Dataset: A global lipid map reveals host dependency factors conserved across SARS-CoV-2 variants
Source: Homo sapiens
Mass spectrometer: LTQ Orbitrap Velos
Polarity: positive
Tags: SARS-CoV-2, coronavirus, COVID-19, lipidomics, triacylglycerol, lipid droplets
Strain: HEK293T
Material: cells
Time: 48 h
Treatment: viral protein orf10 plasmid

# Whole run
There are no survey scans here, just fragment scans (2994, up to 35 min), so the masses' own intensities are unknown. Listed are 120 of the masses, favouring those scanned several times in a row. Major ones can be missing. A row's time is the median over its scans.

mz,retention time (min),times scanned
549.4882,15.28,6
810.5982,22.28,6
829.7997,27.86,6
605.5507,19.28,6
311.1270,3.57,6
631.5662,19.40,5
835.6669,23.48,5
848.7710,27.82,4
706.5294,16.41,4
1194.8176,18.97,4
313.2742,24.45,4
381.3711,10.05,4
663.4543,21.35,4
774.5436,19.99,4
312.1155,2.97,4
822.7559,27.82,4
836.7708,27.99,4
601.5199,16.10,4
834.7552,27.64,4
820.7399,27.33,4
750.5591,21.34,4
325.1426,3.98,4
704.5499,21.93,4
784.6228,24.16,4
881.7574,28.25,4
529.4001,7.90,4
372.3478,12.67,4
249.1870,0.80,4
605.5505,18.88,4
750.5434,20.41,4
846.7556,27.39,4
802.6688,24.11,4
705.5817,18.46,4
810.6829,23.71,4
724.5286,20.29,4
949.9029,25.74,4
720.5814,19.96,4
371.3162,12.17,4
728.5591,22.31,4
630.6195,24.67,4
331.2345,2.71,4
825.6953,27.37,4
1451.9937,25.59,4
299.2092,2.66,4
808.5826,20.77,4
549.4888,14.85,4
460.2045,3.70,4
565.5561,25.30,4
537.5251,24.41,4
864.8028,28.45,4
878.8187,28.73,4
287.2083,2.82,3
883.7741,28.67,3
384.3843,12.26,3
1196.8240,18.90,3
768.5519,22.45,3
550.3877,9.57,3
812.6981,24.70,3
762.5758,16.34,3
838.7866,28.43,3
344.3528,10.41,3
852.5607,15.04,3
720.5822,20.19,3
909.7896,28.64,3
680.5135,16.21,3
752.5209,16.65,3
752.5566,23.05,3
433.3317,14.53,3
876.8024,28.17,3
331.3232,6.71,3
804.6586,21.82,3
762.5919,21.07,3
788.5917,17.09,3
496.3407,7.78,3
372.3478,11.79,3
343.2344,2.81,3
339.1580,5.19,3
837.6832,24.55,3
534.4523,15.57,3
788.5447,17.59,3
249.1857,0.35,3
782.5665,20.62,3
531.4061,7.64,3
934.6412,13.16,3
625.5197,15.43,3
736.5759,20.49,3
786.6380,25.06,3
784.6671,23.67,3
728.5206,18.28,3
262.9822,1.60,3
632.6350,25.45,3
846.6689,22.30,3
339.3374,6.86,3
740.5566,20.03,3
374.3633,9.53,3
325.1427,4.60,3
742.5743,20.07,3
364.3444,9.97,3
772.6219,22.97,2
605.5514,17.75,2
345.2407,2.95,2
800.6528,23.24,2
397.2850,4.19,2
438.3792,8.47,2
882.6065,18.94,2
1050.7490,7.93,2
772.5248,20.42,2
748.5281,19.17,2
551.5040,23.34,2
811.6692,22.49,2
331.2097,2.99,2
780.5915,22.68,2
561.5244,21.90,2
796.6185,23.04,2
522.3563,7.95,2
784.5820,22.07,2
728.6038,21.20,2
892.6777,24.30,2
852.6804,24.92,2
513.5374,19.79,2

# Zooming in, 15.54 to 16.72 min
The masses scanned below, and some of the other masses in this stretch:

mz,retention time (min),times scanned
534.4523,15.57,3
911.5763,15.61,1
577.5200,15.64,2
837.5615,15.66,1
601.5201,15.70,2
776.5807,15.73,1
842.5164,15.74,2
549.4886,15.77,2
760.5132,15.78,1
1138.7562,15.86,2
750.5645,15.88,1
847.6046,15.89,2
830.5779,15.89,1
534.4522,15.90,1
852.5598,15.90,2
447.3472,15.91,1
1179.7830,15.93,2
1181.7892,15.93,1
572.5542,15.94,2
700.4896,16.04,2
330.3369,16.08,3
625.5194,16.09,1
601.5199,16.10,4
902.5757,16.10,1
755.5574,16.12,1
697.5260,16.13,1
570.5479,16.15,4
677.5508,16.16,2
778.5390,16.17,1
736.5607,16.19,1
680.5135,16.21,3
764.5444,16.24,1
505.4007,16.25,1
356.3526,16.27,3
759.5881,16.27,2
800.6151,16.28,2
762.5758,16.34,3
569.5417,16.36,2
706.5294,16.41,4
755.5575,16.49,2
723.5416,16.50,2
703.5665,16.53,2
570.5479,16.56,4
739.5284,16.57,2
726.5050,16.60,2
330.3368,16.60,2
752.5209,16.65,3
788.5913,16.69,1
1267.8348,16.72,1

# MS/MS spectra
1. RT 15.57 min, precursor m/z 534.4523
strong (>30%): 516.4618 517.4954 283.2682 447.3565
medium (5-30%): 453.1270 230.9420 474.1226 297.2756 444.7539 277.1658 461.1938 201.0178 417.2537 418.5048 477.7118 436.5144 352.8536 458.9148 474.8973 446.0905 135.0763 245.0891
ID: Best ion formula, uncertain: C33H60NO4+. This scan alone may not settle the call. Some main peaks are unassigned, so the spectrum may be mixed.

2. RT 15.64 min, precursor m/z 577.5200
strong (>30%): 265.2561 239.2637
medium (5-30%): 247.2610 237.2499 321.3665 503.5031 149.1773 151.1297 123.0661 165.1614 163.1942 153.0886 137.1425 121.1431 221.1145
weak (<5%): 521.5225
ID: Best ion formula, uncertain: C37H69O4+. This scan alone may not settle the call. Some main peaks are unassigned, so the spectrum may be mixed.

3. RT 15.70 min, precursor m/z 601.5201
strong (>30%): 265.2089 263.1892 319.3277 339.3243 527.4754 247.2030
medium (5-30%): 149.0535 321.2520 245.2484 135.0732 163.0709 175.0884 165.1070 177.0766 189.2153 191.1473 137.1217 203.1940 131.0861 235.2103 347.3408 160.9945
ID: Best ion formula, uncertain: C39H69O4+. This scan alone may not settle the call. Some main peaks are unassigned, so the spectrum may be mixed.

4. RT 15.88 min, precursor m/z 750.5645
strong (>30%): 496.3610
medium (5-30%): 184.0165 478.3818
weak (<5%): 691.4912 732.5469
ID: Best ion formula, uncertain: C40H81NO9P+. This scan alone may not settle the call.

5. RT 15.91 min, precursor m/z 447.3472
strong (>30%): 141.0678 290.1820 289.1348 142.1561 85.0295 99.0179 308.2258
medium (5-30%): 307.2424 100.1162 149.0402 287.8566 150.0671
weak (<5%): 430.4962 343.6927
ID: Ion formula C28H47O4+; adduct and structure open. This scan alone may not settle the call. Some main peaks are unassigned, so the spectrum may be mixed.

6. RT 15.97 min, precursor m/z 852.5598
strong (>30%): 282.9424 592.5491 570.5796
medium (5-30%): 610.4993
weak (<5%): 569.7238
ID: Best ion formula, uncertain: C43H83NO13P+. This scan alone may not settle the call.

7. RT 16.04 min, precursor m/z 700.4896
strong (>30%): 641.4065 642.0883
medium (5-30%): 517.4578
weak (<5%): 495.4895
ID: Best ion formula, uncertain: C36H72NNaO8P+. This scan alone may not settle the call.

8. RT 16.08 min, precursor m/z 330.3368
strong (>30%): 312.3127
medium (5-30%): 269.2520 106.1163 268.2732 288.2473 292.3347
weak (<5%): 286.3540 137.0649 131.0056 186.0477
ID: Best ion formula, uncertain: C20H44NO2+. This scan alone may not settle the call. Some main peaks are unassigned, so the spectrum may be mixed.

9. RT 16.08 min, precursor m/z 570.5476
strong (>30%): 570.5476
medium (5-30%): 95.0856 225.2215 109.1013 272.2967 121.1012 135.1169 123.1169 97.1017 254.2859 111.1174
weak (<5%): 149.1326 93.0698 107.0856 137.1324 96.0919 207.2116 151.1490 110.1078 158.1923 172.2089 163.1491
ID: Small ions: 149.1326 C11H17+, 137.1324 C10H17+, 135.1169 C10H15+, 123.1169 C9H15+, 121.1012 C9H13+, 111.1174 C8H15+, 109.1013 C8H13+, 107.0856 C8H11+, 97.1017 C7H13+, 95.0856 C7H11+, 93.0698 C7H9+. Candidate ion formulas, none certain: C35H72NO4+ 0.40. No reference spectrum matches.

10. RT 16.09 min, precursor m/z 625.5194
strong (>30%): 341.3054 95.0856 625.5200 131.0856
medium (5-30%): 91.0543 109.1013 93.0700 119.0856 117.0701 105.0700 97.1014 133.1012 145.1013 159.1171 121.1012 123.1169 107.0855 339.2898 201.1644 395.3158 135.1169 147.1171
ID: Best ion formula, uncertain: C41H69O4+.
Peak assignments:
  91.0543: C7H7+
  93.0700: C7H9+
  95.0856: C7H11+
  97.1014: C7H13+
  105.0700: C8H9+
  107.0855: C8H11+
  109.1013: C8H13+
  117.0701: C9H9+
  119.0856: C9H11+
  121.1012: C9H13+
  123.1169: C9H15+
  131.0856: C10H11+
  133.1012: C10H13+
  135.1169: C10H15+
  145.1013: C11H13+
  147.1171: C11H15+
  159.1171: C12H15+
  201.1644: C15H21+
  339.2898: C21H39O3+
  341.3054: C21H41O3+
  395.3158: C24H43O4+
  625.5200: C41H69O4+ (precursor)

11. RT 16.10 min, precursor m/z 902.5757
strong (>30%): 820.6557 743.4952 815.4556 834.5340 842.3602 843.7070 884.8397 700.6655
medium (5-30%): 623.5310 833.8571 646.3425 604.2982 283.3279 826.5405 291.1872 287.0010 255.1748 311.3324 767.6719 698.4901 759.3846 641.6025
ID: Best ion formula, uncertain: C47H85NO13P+.

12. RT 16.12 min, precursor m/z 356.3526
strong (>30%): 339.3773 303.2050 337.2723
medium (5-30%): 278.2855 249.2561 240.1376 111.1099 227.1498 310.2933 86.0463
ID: Ion formula C22H46NO2+; adduct and structure open. Some main peaks are unassigned, so the spectrum may be mixed.

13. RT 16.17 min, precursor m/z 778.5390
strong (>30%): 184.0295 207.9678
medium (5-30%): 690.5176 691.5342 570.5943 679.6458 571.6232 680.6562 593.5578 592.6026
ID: Best ion formula, uncertain: C44H77NO8P+.

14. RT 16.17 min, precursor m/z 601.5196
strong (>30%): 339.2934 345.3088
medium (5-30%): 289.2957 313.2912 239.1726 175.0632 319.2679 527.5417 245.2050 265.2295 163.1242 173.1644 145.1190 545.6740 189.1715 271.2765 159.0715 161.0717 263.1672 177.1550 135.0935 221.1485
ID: Ion formula C39H69O4+; adduct and structure open. This scan alone may not settle the call. Some main peaks are unassigned, so the spectrum may be mixed.

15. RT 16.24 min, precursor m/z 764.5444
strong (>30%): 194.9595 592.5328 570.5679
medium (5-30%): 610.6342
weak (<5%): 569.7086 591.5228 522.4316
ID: Best ion formula, uncertain: C40H79NO10P+. This scan alone may not settle the call.

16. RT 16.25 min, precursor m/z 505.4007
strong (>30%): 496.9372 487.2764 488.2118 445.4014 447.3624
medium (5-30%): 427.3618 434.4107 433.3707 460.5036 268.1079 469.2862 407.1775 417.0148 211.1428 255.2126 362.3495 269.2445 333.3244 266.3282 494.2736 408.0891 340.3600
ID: Best ion formula, uncertain: C30H53N2O4+. This scan alone may not settle the call. Some main peaks are unassigned, so the spectrum may be mixed.

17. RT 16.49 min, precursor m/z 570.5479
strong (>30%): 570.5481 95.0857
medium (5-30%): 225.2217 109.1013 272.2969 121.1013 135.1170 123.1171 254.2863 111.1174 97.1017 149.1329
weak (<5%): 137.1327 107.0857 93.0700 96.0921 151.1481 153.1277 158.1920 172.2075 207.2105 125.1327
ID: Best ion formula, uncertain: C35H72NO4+. This scan alone may not settle the call.
Peak assignments:
  93.0700: C7H9+
  95.0857: C7H11+
  97.1017: C7H13+
  107.0857: C8H11+
  109.1013: C8H13+
  111.1174: C8H15+
  121.1013: C9H13+
  123.1171: C9H15+
  125.1327: C9H17+
  135.1170: C10H15+
  137.1327: C10H17+
  149.1329: C11H17+
  151.1481: C11H19+
  153.1277: C10H17O+
  207.2105: C15H27+
  225.2217: C15H29O+
  570.5481: C35H72NO4+ (precursor)

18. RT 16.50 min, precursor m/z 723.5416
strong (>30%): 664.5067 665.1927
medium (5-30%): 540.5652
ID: [M+Na]+ of SM 34:2;O2, C39H77N2O6P. This scan alone may not settle the call.

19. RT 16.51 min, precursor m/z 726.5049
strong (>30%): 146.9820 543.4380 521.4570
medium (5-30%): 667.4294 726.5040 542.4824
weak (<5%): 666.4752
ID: C38H74NNaO8P+; most likely C38H74NO8P as [M+Na]+. No structure assigned. Class: Glycerophospholipids.
Peak assignments:
  146.9820: C2H5NaO4P+
  521.4570: C33H61O4+
  543.4380: C33H60NaO4+ loss of C5H14NO4P
  726.5040: C38H74NNaO8P+ (precursor)

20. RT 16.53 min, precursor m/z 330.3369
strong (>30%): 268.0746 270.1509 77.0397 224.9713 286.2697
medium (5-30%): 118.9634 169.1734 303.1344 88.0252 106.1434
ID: Best ion formula, uncertain: C20H44NO2+. Some main peaks are unassigned, so the spectrum may be mixed.

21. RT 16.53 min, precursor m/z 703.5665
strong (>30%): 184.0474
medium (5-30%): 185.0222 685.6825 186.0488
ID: Best ion formula, uncertain: C47H75O4+. This scan alone may not settle the call. Some main peaks are unassigned, so the spectrum may be mixed.

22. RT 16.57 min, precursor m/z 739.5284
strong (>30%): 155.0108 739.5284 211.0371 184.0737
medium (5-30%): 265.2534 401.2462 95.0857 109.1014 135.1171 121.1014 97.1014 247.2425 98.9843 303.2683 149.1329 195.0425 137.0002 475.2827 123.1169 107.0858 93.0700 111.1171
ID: Candidate ion formulas, none certain: C42H76O8P+ 0.71. The first would be C42H75O8P as [M+H]+. Assuming C42H76O8P+: fragments: 475.2827 C24H44O7P+, 401.2462 C21H38O5P+, 303.2683 C21H35O+, 265.2534 C18H33O+, 247.2425 C18H31+, 211.0371 C6H12O6P+, 195.0425 C6H12O5P+, 155.0108 C3H8O5P+, 149.1329 C11H17+, 137.0002 C3H6O4P+, 135.1171 C10H15+, 123.1169 C9H15+, 121.1014 C9H13+, 111.1171 C8H15+, 109.1014 C8H13+, 107.0858 C8H11+, 98.9843 H4O4P+, 97.1014 C7H13+, 95.0857 C7H11+, 93.0700 C7H9+. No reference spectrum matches.

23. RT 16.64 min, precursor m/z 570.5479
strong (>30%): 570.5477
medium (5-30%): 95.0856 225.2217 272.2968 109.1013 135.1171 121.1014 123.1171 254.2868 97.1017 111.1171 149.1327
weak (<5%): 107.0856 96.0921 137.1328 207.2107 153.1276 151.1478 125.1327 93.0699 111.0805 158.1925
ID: Best ion formula, uncertain: C35H72NO4+. This scan alone may not settle the call.
Peak assignments:
  93.0699: C7H9+
  95.0856: C7H11+
  97.1017: C7H13+
  107.0856: C8H11+
  109.1013: C8H13+
  111.0805: C7H11O+
  111.1171: C8H15+
  121.1014: C9H13+
  123.1171: C9H15+
  125.1327: C9H17+
  135.1171: C10H15+
  137.1328: C10H17+
  149.1327: C11H17+
  151.1478: C11H19+
  153.1276: C10H17O+
  207.2107: C15H27+
  225.2217: C15H29O+
  570.5477: C35H72NO4+ (precursor)

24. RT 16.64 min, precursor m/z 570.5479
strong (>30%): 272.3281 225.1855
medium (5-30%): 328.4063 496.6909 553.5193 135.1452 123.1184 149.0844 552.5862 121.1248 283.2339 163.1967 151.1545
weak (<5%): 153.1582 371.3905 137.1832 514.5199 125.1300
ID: Best ion formula, uncertain: C35H72NO4+. This scan alone may not settle the call. Some main peaks are unassigned, so the spectrum may be mixed.

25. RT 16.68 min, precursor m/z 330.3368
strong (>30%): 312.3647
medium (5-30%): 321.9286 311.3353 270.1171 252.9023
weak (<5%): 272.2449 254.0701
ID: Best ion formula, uncertain: C20H44NO2+. Some main peaks are unassigned, so the spectrum may be mixed.

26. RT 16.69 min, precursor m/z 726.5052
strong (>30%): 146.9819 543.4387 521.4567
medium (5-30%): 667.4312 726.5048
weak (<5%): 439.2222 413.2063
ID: C38H74NNaO8P+; most likely C38H74NO8P as [M+Na]+. No structure assigned. Class: Glycerophospholipids.
Peak assignments:
  146.9819: C2H5NaO4P+
  521.4567: C33H61O4+
  543.4387: C33H60NaO4+ loss of C5H14NO4P
  667.4312: C35H65NaO8P+ loss of C3H9N
  726.5048: C38H74NNaO8P+ (precursor)

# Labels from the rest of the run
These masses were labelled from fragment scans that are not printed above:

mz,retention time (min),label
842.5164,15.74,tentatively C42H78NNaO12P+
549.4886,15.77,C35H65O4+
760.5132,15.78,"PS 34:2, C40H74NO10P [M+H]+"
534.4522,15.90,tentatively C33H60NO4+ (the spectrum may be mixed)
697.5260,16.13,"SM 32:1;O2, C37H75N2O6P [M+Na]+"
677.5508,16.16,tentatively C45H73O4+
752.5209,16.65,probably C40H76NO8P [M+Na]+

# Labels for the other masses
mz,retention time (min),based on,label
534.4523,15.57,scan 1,tentatively C33H60NO4+ (the spectrum may be mixed)
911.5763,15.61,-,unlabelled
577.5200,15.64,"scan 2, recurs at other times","tentatively C37H69O4+ (the spectrum may be mixed) (perhaps background, or a peak's tail)"
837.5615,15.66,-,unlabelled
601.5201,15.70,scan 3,tentatively C39H69O4+ (the spectrum may be mixed)
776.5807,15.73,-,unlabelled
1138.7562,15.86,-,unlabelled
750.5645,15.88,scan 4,tentatively C40H81NO9P+
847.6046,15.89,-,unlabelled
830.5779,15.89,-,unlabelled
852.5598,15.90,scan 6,tentatively C43H83NO13P+
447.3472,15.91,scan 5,probably C28H47O4+ (the spectrum may be mixed)
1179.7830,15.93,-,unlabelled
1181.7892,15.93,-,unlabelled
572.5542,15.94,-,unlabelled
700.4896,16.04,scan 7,tentatively C36H72NNaO8P+
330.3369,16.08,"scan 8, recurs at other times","tentatively C20H44NO2+ (the spectrum may be mixed) (perhaps background, or a peak's tail)"
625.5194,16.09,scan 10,tentatively C41H69O4+
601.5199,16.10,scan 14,probably C39H69O4+ (the spectrum may be mixed)
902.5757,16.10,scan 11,tentatively C47H85NO13P+
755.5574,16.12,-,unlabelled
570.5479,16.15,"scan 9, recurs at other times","unlabelled (perhaps background, or a peak's tail)"
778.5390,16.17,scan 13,tentatively C44H77NO8P+
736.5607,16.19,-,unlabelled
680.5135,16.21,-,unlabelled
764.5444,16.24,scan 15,tentatively C40H79NO10P+
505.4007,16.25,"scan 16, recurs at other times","tentatively C30H53N2O4+ (the spectrum may be mixed) (perhaps background, or a peak's tail)"
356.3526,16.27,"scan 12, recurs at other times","probably C22H46NO2+ (the spectrum may be mixed) (perhaps background, or a peak's tail)"
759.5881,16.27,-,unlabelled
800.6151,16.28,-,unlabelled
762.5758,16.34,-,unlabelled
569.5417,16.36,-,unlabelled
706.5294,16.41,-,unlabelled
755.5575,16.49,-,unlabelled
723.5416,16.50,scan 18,"likely SM 34:2;O2, C39H77N2O6P [M+Na]+"
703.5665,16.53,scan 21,tentatively C47H75O4+ (the spectrum may be mixed)
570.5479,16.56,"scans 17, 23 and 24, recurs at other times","tentatively C35H72NO4+ (perhaps background, or a peak's tail)"
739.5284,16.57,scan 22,unlabelled
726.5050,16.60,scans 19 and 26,probably C38H74NO8P [M+Na]+
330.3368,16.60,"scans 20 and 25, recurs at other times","tentatively C20H44NO2+ (the spectrum may be mixed) (perhaps background, or a peak's tail)"
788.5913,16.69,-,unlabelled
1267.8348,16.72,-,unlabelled